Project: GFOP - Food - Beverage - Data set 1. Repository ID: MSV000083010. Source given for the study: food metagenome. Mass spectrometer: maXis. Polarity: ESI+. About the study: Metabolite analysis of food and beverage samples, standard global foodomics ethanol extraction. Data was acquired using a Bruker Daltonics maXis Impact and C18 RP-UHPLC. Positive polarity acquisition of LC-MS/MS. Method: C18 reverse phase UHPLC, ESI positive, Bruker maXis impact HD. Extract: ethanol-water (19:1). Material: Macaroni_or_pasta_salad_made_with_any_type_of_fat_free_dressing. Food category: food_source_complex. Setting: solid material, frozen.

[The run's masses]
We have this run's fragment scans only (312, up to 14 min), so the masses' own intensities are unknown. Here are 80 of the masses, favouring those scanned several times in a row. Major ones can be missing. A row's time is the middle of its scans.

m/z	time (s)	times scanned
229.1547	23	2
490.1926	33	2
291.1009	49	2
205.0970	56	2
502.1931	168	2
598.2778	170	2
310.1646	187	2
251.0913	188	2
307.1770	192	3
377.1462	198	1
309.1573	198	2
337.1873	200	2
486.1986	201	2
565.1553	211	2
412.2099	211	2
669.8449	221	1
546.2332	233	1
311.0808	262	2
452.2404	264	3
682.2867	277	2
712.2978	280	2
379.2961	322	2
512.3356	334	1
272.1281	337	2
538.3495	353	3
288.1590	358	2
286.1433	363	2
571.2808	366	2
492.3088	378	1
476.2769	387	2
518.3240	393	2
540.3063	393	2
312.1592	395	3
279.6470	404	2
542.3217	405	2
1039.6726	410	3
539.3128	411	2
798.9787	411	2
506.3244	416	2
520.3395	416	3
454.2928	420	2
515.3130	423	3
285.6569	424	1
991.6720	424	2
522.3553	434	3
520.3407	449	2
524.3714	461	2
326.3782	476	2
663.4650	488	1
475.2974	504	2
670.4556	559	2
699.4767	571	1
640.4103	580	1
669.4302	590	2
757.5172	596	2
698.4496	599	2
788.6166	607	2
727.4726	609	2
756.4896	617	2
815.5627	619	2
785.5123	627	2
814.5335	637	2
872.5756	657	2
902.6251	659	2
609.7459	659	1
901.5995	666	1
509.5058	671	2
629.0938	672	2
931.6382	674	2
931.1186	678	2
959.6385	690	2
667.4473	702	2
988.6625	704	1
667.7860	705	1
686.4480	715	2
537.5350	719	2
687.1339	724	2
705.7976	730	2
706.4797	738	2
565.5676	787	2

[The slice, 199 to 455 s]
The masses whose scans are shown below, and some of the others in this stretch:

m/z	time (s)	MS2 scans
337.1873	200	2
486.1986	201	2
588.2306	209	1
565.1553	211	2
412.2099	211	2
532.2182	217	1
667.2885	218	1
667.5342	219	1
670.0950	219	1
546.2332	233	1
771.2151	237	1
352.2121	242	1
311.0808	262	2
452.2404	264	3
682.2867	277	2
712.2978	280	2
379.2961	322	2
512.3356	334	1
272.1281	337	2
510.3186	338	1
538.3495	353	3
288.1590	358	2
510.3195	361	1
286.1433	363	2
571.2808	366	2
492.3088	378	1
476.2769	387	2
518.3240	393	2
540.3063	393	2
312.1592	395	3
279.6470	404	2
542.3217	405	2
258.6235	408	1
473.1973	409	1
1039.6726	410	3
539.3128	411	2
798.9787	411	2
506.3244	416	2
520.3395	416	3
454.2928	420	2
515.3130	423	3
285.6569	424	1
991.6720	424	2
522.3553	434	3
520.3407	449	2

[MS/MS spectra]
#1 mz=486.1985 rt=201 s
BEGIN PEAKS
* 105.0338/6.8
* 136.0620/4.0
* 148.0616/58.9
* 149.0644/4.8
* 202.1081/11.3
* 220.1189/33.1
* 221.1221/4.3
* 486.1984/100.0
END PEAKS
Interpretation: Ion formula probably C23H28N5O7+. Estimated probability 0.90.
Fragment ions:
486.1984: precursor
202.1081: C9H16NO4+
136.0620: C5H6N5+
105.0338: C7H5O+

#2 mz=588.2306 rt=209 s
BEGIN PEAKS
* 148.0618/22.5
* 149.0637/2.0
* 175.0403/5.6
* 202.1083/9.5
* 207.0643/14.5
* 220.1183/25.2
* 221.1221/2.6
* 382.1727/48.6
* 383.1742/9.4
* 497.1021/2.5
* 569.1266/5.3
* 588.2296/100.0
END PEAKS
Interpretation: Ion formula probably C27H34N5O10+. Estimated probability 0.54.
Structure candidates for C27H33N5O10 [M+H]+, most likely first:
COc1cc(C=CC(=O)OCC2OC(OCC(C)=CCNc3ncnc4nc[nH]c34)C(O)C(O)C2O)cc(OC)c1O (in silico), p=0.10
not listed, p=0.90
Fragment ions:
588.2296: precursor
220.1183: C9H18NO5+
207.0643: C9H9N3O3+•
148.0618: C6H6N5+

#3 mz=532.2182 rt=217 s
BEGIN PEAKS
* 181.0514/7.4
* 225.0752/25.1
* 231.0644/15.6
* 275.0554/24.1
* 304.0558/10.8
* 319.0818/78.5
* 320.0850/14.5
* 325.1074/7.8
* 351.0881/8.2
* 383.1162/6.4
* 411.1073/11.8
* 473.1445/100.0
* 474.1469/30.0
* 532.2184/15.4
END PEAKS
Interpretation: Likely formula C27H34NO10 ([M]+, ion C27H34NO10+). Estimated probability 0.80.
Structure candidates for C27H34NO10 [M]+, most likely first:
COc1cc(C2c3c(cc(OC)c(O)c3OC)C=C(C(=O)O)C2C(=O)OCC[N+](C)(C)C)cc(OC)c1O (in silico), p=0.12
not listed, p=0.88
Fragment ions:
532.2184: precursor
473.1445: C24H25O10+ (C3H9N lost)
325.1074: C19H17O5+
319.0818: C16H15O7+
275.0554: C14H11O6+

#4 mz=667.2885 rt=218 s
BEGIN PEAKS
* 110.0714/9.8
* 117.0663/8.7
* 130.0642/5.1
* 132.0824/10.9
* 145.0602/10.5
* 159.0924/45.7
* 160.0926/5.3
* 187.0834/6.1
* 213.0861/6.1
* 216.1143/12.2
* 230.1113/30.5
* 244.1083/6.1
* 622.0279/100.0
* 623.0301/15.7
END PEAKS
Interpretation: Low-mass fragments fit 159.0924 C10H11N2+, 117.0663 C4H9N2O2+, 110.0714 C5H8N3+. Often a marker: 159.0924 (tryptophan immonium); isomers are possible.

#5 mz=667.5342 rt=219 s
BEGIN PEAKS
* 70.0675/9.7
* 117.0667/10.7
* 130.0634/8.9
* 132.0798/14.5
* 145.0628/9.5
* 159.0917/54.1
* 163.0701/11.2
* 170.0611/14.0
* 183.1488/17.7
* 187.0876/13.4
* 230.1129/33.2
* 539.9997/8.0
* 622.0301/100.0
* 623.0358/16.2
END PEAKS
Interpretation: Low-mass fragments fit 159.0917 C10H11N2+, 117.0667 C4H9N2O2+. Often a marker: 159.0917 (tryptophan immonium); isomers are possible.

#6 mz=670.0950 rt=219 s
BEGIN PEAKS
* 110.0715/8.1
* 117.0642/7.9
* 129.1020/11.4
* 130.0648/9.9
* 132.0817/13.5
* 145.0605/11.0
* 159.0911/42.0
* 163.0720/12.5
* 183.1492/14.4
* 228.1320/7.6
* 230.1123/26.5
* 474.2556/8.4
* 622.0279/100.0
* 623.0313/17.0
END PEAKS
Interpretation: Low-mass fragments fit 145.0605 C5H9N2O3+, 132.0817 C9H10N+, 130.0648 C9H8N+, 110.0715 C5H8N3+.

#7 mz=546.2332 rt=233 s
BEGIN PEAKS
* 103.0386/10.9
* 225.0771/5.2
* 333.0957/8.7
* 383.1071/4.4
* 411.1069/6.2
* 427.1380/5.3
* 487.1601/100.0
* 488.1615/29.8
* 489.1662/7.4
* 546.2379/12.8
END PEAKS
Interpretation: Neutral losses: C3H9N to 487.1601. Low-mass fragments fit 103.0386 C4H7O3+.

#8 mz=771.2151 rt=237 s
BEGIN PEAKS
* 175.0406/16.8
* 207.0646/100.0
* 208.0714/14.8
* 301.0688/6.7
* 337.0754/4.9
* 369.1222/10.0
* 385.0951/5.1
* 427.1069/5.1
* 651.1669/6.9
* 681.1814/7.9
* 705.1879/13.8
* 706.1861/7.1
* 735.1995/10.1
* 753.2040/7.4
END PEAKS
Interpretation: Composition C37H39O18+; not identified further. This scan alone may not settle the call. Estimated probability 0.94.
Fragment ions:
753.2040: C37H37O17+ (H2O lost)
681.1814: C34H33O15+ (C3H6O3 lost)
207.0646: C11H11O4+

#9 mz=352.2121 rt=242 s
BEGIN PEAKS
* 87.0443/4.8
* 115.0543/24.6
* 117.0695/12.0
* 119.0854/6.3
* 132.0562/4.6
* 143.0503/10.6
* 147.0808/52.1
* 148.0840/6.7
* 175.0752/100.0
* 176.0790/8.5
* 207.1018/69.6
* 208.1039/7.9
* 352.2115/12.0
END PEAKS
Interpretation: Ion formula probably C19H30NO5+. Estimated probability 0.87.
Structure candidates for C19H30NO5 [M]+, most likely first:
COc1cc(C=CCCOC(=O)CCC[N+](C)(C)C)cc(OC)c1O (in silico), p=0.13
not listed, p=0.87
Fragment ions:
352.2115: precursor
207.1018: C12H15O3+ (C7H15NO2 lost)
175.0752: C11H11O2+ (C8H19NO3 lost)
147.0808: C10H11O+
143.0503: C10H7O+
119.0854: C9H11+
117.0695: C9H9+
115.0543: C9H7+
87.0443: C4H7O2+

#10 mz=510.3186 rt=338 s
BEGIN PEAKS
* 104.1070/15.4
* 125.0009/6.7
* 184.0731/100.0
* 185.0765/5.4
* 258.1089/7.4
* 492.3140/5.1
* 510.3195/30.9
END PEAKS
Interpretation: Tentatively the lipid LPC 16:1;O (C24H48NO8P, [M+H]+). Estimated probability 0.93.
Fragment ions:
510.3195: precursor
184.0731: C5H15NO4P+
125.0009: C2H6O4P+
104.1070: C5H14NO+

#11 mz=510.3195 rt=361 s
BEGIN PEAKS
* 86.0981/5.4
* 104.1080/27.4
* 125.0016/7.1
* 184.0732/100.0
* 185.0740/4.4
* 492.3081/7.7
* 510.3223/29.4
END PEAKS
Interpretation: Tentatively the lipid LPC 16:1;O (C24H48NO8P, [M+H]+). Estimated probability 0.95.
Fragment ions:
510.3223: precursor
492.3081: C24H47NO7P+ (H2O lost)
184.0732: C5H15NO4P+
104.1080: C5H14NO+

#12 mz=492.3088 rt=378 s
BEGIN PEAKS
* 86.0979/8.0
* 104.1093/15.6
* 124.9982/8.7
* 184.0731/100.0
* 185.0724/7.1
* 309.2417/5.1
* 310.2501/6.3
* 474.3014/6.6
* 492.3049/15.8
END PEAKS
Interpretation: Tentatively the lipid LPC 16:2 (C24H46NO7P, [M+H]+). Estimated probability 0.66.
Fragment ions:
492.3049: precursor
310.2501: C15H37NO3P+ (C9H10O4 lost)
184.0731: C5H15NO4P+

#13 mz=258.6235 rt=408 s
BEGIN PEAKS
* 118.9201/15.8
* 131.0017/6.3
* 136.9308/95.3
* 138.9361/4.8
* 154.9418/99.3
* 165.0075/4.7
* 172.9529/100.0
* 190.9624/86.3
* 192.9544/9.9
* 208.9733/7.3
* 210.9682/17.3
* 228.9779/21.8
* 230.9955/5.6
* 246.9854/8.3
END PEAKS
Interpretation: Reads as inorganic or metal-containing ion. Estimated probability 0.80.

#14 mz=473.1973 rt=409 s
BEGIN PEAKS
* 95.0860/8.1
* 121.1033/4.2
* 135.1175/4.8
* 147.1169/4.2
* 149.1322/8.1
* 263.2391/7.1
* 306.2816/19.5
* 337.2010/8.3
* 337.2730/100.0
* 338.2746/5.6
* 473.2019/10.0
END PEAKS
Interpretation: Low-mass fragments fit 149.1322 C11H17+, 95.0860 C7H11+.

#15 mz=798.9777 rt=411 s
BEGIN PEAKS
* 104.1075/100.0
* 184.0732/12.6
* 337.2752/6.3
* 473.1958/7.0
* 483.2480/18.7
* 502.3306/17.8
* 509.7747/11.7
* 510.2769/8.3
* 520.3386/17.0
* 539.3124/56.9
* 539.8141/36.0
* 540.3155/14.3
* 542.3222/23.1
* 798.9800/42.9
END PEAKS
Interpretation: Low-mass fragments fit 104.1075 C5H14NO+. Often a marker: 104.1075 (choline); isomers are possible.

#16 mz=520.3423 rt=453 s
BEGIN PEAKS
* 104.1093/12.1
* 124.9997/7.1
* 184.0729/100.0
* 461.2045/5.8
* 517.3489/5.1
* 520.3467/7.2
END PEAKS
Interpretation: Likely formula C26H50NO7P ([M+H]+, ion C26H51NO7P+). Estimated probability 0.96. Likely class: Glycerophospholipids.
Fragment ions:
520.3467: precursor
184.0729: C5H15NO4P+
124.9997: C2H6O4P+

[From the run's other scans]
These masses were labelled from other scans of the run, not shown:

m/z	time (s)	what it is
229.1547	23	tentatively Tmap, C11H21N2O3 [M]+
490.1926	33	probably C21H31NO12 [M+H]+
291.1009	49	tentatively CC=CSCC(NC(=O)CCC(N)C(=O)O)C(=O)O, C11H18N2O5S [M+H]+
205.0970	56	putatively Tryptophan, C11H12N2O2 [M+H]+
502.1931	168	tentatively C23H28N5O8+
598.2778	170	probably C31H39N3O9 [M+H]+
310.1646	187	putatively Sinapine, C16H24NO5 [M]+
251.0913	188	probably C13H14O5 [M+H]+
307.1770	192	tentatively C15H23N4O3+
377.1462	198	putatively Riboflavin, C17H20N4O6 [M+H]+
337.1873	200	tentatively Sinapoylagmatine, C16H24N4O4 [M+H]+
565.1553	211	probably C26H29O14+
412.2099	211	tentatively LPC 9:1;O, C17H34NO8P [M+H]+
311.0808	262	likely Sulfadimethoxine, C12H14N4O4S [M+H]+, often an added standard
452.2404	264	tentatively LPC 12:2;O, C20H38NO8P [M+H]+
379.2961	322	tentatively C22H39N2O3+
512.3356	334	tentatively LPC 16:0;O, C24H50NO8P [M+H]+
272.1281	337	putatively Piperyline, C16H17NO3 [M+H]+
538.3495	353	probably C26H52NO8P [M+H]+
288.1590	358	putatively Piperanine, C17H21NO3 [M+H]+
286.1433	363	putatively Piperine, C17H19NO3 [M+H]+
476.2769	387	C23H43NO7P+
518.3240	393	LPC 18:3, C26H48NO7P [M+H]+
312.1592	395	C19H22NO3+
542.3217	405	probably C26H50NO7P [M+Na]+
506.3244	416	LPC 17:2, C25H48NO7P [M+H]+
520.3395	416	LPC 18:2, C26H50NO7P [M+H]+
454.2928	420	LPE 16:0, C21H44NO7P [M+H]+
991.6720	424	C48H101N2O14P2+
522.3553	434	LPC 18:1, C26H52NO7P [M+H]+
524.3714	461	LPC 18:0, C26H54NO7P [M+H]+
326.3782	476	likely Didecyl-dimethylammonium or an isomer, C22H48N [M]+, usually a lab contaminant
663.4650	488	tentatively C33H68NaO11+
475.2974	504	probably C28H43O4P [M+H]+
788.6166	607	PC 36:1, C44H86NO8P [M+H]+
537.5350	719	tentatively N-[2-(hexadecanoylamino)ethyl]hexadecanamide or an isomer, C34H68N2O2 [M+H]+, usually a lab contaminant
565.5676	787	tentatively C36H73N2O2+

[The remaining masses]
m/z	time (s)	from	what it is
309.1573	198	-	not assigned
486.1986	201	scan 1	tentatively C23H28N5O7+
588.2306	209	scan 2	tentatively C27H34N5O10+
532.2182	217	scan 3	probably C27H34NO10 [M]+
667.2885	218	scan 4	not assigned
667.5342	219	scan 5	not assigned
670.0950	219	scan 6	not assigned
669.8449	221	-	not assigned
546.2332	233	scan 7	not assigned
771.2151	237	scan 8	probably C37H39O18+
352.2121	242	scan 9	tentatively C19H30NO5+
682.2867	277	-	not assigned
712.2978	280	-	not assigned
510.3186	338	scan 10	tentatively LPC 16:1;O, C24H48NO8P [M+H]+
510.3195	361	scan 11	tentatively LPC 16:1;O, C24H48NO8P [M+H]+
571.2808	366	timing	probably [2M+H]+ of the molecule that gives 286.1433 (putatively Piperine)
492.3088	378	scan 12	tentatively LPC 16:2, C24H46NO7P [M+H]+
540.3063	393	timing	probably [M+Na]+ of the molecule that gives 518.3240 (LPC 18:3)
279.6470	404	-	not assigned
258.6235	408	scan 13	probably an inorganic or metal-containing ion
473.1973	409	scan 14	not assigned
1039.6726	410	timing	probably [2M+H]+ of the molecule that gives 542.3217 (C26H50NO7P)
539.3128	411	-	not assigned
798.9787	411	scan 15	not assigned
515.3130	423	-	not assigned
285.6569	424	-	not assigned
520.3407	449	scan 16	probably C26H50NO7P [M+H]+
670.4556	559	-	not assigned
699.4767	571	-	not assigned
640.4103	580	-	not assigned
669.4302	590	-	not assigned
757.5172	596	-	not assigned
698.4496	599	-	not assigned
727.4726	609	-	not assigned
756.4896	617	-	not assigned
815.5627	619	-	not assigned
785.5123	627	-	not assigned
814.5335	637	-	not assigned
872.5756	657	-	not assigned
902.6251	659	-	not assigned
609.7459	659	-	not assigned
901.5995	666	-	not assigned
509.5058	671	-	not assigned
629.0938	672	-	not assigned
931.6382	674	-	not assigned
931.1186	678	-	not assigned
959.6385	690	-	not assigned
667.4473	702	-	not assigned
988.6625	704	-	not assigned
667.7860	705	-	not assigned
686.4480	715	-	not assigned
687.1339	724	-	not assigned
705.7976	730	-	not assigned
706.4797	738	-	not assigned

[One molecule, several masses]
- At 363 s, 2 masses probably come from one molecule, putatively Piperine (C17H19NO3): 286.1433 [M+H]+ and 571.2808 [2M+H]+.
- At 393 s, 2 masses probably come from one molecule, LPC 18:3 (C26H48NO7P): 518.3240 [M+H]+ and 540.3063 [M+Na]+.
- At 405 s, 2 masses probably come from one molecule, C26H50NO7P: 542.3217 [M+Na]+ and 1039.6726 [2M+H]+.